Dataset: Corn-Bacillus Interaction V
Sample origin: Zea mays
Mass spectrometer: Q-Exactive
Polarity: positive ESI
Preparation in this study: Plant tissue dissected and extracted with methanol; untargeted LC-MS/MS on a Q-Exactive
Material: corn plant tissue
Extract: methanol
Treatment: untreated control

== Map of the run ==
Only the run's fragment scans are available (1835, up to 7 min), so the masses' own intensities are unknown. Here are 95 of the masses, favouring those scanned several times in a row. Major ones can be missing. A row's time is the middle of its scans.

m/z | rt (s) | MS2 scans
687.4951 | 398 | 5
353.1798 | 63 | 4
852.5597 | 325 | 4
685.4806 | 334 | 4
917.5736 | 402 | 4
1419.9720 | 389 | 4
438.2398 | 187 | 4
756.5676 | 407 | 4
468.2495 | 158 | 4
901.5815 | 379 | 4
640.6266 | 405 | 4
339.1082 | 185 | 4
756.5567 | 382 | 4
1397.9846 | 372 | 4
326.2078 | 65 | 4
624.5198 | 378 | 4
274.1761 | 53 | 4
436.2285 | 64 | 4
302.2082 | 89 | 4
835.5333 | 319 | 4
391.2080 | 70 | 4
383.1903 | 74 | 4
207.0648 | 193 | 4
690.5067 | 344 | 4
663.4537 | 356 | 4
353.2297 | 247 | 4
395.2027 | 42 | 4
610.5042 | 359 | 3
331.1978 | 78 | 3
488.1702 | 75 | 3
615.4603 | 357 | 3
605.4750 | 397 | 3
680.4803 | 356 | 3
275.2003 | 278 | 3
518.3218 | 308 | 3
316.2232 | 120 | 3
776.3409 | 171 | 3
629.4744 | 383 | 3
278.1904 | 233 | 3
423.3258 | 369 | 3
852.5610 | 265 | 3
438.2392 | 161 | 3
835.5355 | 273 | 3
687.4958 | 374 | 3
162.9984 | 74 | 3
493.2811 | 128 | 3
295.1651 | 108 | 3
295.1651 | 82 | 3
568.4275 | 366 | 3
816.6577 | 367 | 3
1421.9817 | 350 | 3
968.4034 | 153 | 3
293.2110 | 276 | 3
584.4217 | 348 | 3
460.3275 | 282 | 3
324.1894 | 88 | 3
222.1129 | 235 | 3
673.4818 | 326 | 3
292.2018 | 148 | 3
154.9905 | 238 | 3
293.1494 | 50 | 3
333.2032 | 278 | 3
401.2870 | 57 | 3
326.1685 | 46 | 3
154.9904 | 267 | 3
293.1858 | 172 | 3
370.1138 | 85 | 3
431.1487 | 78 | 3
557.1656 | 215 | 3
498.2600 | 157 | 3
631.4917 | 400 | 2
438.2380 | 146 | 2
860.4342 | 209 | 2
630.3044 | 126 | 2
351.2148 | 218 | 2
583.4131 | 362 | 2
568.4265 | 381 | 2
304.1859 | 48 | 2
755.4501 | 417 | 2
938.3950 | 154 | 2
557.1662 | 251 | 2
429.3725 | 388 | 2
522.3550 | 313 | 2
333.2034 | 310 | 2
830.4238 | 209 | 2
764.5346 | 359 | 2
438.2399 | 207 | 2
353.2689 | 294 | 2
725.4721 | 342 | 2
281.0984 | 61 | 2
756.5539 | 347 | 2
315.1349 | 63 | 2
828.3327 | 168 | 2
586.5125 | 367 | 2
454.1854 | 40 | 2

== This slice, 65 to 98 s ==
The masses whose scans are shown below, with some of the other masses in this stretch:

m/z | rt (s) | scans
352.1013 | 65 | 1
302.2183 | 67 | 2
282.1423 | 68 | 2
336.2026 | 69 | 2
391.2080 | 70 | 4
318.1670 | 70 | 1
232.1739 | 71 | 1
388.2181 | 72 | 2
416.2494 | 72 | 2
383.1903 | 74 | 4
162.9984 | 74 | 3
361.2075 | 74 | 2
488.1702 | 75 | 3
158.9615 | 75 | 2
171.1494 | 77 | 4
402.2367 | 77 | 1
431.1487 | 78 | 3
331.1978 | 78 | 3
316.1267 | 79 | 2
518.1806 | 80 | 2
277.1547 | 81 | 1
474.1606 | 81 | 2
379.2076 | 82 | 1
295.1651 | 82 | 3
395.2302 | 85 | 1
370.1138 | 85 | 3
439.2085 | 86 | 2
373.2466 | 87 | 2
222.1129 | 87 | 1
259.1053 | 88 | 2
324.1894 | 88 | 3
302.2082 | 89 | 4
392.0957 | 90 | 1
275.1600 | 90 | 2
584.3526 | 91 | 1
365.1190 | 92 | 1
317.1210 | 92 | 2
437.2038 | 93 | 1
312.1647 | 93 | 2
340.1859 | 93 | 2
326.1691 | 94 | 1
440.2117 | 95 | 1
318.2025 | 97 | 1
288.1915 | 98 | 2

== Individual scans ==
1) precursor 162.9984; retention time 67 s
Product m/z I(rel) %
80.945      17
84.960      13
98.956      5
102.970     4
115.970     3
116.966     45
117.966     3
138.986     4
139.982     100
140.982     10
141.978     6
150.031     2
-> Reads as inorganic or metal-containing ion. Estimated probability 0.80.

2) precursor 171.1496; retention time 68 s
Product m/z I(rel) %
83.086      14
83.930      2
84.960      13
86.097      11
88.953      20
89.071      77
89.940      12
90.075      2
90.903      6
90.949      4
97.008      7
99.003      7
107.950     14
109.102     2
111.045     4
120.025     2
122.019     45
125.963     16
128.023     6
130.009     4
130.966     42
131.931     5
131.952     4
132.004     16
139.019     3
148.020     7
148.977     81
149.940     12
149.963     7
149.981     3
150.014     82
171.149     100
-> Tentative composition C9H19N2O+. A better scan would help confirm this. Much of the strong signal is not assigned to this ion.

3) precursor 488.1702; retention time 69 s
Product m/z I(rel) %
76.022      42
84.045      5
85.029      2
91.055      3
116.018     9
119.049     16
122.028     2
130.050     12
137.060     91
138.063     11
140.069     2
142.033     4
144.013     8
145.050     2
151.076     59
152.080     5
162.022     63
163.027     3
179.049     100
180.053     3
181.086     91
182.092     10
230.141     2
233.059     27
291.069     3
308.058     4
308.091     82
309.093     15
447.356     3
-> Ion C20H30N3O9S+, likely [M+H]+ of C20H29N3O9S; structure open. Estimated probability 0.99. Likely class: Carboxylic acids and derivatives.
Chance of each structure for C20H29N3O9S [M+H]+: COc1cc(C(CCO)SCC(NC(=O)CCC(N)C(=O)O)C(=O)NCC(=O)O)ccc1O (in silico) (18%); COc1cc(CC(CO)SCC(NC(=O)CCC(N)C(=O)O)C(=O)NCC(=O)O)ccc1O (6%); other (76%)
Peak formulas, by exact mass: 181.086: C10H13O3+; 162.022: C5H8NO3S+; 151.076: C9H11O2+; 137.060: C8H9O2+; 130.050: C5H8NO3+; 119.049: C8H7O+; 84.045: C4H6NO+; 76.022: C2H6NS+

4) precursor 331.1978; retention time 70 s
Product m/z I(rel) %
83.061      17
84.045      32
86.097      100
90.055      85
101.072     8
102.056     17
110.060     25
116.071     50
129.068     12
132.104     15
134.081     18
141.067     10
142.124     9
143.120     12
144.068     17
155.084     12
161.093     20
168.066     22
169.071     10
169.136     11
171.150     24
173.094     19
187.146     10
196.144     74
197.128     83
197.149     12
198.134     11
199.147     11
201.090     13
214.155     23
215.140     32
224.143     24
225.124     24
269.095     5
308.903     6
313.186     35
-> Ion C14H27N4O5+, likely [M+H]+ of C14H26N4O5; structure open. Estimated probability 0.96.
Peak formulas, by exact mass: 313.186: C14H25N4O4+ (H2O lost); 225.124: C11H17N2O3+; 215.140: C10H19N2O3+; 214.155: C10H20N3O2+; 197.128: C10H17N2O2+; 196.144: C10H18N3O+; 173.094: C10H11N3+•; 171.150: C9H19N2O+; 168.066: C8H10NO3+; 161.093: C6H13N2O3+; 144.068: C9H8N2+•; 134.081: C5H12NO3+; 116.071: C5H10NO2+; 110.060: C6H8NO+; 102.056: C4H8NO2+; 101.072: C4H9N2O+; 90.055: C3H8NO2+; 86.097: C5H12N+; 84.045: C4H6NO+; 83.061: C4H7N2+

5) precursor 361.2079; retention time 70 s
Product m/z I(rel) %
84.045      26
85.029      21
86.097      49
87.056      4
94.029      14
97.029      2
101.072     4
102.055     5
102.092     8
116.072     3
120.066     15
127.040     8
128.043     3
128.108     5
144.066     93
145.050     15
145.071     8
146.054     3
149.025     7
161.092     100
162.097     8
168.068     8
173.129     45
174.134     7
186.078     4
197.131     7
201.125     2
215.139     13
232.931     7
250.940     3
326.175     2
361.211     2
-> Ion C15H29N4O6+, likely [M+H]+ of C15H28N4O6; structure open. Estimated probability 0.96.
Peak formulas, by exact mass: 361.211: C15H29N4O6+ (precursor); 215.139: C10H19N2O3+; 173.129: C8H17N2O2+; 161.092: C6H13N2O3+; 144.066: C6H10NO3+; 128.108: C7H14NO+; 120.066: C4H10NO3+; 102.092: C5H12NO+; 102.055: C4H8NO2+; 94.029: C5H4NO+; 87.056: C3H7N2O+; 86.097: C5H12N+; 85.029: C4H5O2+; 84.045: C4H6NO+

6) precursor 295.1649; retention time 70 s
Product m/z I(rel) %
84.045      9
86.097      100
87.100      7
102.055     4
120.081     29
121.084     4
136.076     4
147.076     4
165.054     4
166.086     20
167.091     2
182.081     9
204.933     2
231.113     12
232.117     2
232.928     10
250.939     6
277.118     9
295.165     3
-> Tentatively H-Leu-Tyr-OH, CC(C)CC(N)C(=O)NC(Cc1ccc(O)cc1)C(=O)O or a related isomer (C15H22N2O4, [M+H]+). Estimated probability 0.54. Likely class: Carboxylic acids and derivatives.
Peak formulas, by exact mass: 295.165: C15H23N2O4+ (precursor); 231.113: C13H15N2O2+; 182.081: C9H12NO3+; 166.086: C9H12NO2+; 147.076: C5H11N2O3+; 136.076: C8H10NO+; 120.081: C8H10N+; 86.097: C5H12N+; 84.045: C4H6NO+

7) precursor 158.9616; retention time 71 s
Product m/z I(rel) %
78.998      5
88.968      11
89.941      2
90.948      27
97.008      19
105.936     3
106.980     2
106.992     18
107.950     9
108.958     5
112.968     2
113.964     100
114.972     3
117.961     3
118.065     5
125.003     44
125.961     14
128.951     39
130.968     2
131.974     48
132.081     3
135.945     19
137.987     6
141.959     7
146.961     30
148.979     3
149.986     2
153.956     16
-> Reads as salt cluster ion. Estimated probability 0.80.

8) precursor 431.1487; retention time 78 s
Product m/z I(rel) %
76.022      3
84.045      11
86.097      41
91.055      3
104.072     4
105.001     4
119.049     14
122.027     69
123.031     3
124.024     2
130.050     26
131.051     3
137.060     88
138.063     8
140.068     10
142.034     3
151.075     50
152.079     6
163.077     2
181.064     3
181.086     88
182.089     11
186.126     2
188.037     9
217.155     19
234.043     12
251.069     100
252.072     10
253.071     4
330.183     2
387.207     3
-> Ion C18H27N2O8S+, likely [M+H]+ of C18H26N2O8S; structure open. Estimated probability 0.99. Likely class: Carboxylic acids and derivatives.
Chance of each structure for C18H26N2O8S [M+H]+: COc1cc(C(CCO)SCC(NC(=O)CCC(N)C(=O)O)C(=O)O)ccc1O (in silico) (11%); other (89%)
Peak formulas, by exact mass: 234.043: C8H12NO5S+; 217.155: C10H21N2O3+; 188.037: C7H10NO3S+; 181.086: C10H13O3+; 151.075: C9H11O2+; 137.060: C8H9O2+; 130.050: C5H8NO3+; 122.027: C3H8NO2S+; 119.049: C8H7O+; 86.097: C5H12N+; 84.045: C4H6NO+

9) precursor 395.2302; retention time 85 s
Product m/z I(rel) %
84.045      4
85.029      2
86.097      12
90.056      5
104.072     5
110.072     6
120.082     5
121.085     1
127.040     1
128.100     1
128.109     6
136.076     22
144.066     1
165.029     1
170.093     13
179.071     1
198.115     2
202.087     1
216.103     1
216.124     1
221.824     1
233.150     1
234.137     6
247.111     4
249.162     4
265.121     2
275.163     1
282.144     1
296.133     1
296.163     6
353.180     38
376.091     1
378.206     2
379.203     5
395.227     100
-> Small ions: 90.056 C3H8NO2+, 86.097 C5H12N+, 84.045 C4H6NO+. Ranked ion formulas (unconfirmed): C19H31N4O5+ 0.09.

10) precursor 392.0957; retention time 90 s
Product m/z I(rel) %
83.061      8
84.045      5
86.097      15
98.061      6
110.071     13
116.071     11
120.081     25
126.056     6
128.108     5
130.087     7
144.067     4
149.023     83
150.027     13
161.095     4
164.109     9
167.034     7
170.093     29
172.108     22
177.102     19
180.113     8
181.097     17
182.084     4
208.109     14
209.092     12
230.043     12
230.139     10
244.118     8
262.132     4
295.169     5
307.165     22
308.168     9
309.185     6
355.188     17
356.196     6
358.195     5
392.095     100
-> Composition C16H19NNaO9+; not identified further. Another ion of the same compound would help confirm this.

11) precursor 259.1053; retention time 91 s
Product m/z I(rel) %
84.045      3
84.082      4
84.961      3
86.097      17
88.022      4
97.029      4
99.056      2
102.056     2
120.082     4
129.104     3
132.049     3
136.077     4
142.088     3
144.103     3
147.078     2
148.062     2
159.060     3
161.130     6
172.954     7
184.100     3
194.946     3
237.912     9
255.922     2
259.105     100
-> Composition C12H16N2NaO3+; not identified further. Another ion of the same compound would help confirm this.

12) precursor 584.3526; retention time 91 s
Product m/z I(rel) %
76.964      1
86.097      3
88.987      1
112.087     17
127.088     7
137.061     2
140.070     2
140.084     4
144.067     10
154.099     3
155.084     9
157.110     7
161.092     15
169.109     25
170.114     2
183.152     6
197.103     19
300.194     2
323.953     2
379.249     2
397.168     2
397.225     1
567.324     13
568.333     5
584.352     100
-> Losses from the precursor: NH3 to 567.324. Small ions: 86.097 C5H12N+.

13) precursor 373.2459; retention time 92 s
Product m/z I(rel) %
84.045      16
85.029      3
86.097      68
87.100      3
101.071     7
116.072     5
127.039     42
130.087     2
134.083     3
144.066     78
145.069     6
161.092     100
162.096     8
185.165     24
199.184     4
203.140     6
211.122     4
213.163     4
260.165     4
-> Ion C17H33N4O5+, likely [M+H]+ of C17H32N4O5; structure open. Estimated probability 0.80.
Peak formulas, by exact mass: 260.165: C16H22NO2+; 203.140: C9H19N2O3+; 185.165: C10H21N2O+; 161.092: C6H13N2O3+; 144.066: C6H10NO3+; 127.039: C6H7O3+; 101.071: C4H9N2O+; 86.097: C5H12N+; 84.045: C4H6NO+

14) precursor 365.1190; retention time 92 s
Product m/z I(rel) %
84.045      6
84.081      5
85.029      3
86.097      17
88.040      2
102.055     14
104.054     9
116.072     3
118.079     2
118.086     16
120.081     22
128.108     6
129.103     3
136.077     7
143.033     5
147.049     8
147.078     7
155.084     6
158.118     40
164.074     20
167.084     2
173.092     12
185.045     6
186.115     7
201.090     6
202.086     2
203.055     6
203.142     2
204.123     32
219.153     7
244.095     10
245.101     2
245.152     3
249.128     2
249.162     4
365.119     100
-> Small ions: 129.103 C6H13N2O+, 120.081 C8H10N+, 118.086 C5H12NO2+, 116.072 C5H10NO2+, 102.055 C4H8NO2+, 86.097 C5H12N+, 85.029 C4H5O2+, 84.081 C5H10N+, 84.045 C4H6NO+.

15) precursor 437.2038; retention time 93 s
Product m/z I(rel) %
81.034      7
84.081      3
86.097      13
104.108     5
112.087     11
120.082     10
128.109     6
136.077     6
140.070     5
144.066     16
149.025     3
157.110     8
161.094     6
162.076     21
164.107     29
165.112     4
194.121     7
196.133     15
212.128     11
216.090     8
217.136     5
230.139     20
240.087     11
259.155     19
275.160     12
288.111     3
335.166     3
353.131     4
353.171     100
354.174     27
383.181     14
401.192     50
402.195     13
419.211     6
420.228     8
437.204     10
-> Small ions: 144.066 C6H10NO3+, 86.097 C5H12N+, 81.034 C5H5O+.

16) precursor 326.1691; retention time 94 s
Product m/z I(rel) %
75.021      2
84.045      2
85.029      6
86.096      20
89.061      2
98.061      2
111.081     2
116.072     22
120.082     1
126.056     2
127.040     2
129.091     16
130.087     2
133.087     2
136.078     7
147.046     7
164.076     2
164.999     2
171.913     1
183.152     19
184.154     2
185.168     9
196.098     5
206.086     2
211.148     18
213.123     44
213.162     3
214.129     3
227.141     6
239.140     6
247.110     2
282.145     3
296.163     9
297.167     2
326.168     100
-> Small ions: 127.040 C6H7O3+, 98.061 C5H8NO+, 86.096 C5H12N+, 85.029 C4H5O2+, 84.045 C4H6NO+.

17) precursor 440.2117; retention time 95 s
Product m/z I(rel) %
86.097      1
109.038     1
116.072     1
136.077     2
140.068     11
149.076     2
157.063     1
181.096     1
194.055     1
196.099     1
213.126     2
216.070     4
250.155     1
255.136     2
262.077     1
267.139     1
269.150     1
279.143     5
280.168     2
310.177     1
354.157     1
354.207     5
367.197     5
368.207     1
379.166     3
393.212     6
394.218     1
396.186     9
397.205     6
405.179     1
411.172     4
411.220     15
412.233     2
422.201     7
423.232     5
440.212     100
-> Losses from the precursor: H2O to 422.201, HNCO to 397.205. Small ions: 116.072 C5H10NO2+, 86.097 C5H12N+.

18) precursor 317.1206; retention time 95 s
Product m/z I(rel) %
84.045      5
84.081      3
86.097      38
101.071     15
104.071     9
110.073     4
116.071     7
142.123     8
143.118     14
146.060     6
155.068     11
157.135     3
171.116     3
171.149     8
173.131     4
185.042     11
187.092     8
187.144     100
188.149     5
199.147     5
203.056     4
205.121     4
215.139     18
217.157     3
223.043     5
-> Losses from the precursor: C6H10O5 to 155.068. Small ions: 116.071 C5H10NO2+, 104.071 C4H10NO2+, 101.071 C4H9N2O+, 86.097 C5H12N+. Ranked ion formulas (unconfirmed): C10H17N6O6+ 0.10.

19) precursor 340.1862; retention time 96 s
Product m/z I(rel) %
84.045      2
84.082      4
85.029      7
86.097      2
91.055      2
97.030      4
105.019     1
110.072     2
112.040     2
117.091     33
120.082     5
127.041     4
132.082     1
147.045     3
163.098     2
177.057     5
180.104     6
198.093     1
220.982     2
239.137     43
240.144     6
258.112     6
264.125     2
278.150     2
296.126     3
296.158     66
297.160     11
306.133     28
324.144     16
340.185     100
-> Ion C14H27N3NaO5+, likely [M+Na]+ of C14H27N3O5; structure open. Another ion of the same compound would help confirm this. Estimated probability 0.87.
Peak formulas, by exact mass: 340.185: C14H27N3NaO5+ (precursor); 296.158: C12H23N3NaO4+ (C2H4O lost); 239.137: C10H20N2NaO3+; 147.045: C9H7O2+; 120.082: C8H10N+; 117.091: C6H13O2+; 97.030: C5H5O2+; 85.029: C4H5O2+; 84.082: C5H10N+

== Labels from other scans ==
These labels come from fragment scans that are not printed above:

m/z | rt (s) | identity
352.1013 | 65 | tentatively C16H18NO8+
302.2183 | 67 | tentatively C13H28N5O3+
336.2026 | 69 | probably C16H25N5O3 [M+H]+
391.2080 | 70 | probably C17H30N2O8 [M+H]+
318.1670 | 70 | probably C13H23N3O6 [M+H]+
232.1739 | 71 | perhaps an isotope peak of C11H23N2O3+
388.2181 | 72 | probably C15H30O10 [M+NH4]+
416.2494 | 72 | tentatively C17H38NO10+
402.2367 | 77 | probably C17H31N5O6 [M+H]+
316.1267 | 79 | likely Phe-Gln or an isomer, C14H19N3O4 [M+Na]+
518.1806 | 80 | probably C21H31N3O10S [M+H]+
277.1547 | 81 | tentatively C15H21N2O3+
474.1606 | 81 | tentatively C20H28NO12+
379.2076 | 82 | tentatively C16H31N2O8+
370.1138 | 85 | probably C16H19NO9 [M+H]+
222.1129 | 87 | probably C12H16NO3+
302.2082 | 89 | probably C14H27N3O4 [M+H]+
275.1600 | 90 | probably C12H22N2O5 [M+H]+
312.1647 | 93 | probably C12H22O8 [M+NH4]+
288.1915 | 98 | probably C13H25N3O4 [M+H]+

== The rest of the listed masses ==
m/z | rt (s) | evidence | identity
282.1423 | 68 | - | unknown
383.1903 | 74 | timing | probably [M+Na]+ of the molecule that gives 361.2075 (C15H28N4O6)
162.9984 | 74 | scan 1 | probably an inorganic or metal-containing ion
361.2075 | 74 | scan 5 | probably C15H28N4O6 [M+H]+
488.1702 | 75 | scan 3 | probably C20H29N3O9S [M+H]+
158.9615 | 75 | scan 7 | probably a salt cluster ion
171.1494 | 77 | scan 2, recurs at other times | tentatively C9H19N2O+ (the spectrum may be mixed) (perhaps background, or a peak's tail)
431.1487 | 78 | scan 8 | probably C18H26N2O8S [M+H]+
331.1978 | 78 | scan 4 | probably C14H26N4O5 [M+H]+
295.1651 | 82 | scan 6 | tentatively H-Leu-Tyr-OH or an isomer, C15H22N2O4 [M+H]+
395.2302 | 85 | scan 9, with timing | probably [M+Na]+ of the molecule that gives 373.2466 (C17H32N4O5)
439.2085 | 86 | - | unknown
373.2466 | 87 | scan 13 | probably C17H32N4O5 [M+H]+
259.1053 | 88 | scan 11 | probably C12H16N2NaO3+
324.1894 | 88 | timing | probably [M+Na]+ of the molecule that gives 302.2082 (C14H27N3O4)
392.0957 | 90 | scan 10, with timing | probably [M+Na]+ of the molecule that gives 370.1138 (C16H19NO9)
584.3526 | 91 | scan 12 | unknown
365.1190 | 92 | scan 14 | unknown
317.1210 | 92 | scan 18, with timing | probably [M+Na]+ of the molecule that gives 312.1647 (C12H22O8)
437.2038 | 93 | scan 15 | unknown
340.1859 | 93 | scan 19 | probably C14H27N3O5 [M+Na]+
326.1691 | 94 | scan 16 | unknown
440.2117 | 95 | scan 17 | unknown
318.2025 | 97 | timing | probably [M+H]+ of the molecule that gives 340.1859 (C14H27N3O5)

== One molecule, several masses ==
- At 74 s, 2 masses probably come from one molecule, C15H28N4O6: 361.2075 [M+H]+ and 383.1903 [M+Na]+.
- At 85 s, 2 masses probably come from one molecule, C16H19NO9: 370.1138 [M+H]+ and 392.0957 [M+Na]+.
- At 87 s, 2 masses probably come from one molecule, C17H32N4O5: 373.2466 [M+H]+ and 395.2302 [M+Na]+.
- At 89 s, 2 masses probably come from one molecule, C14H27N3O4: 302.2082 [M+H]+ and 324.1894 [M+Na]+.
- At 93 s, 2 masses probably come from one molecule, C12H22O8: 312.1647 [M+NH4]+ and 317.1210 [M+Na]+.
- At 93 s, 2 masses probably come from one molecule, C14H27N3O5: 340.1859 [M+Na]+ and 318.2025 [M+H]+.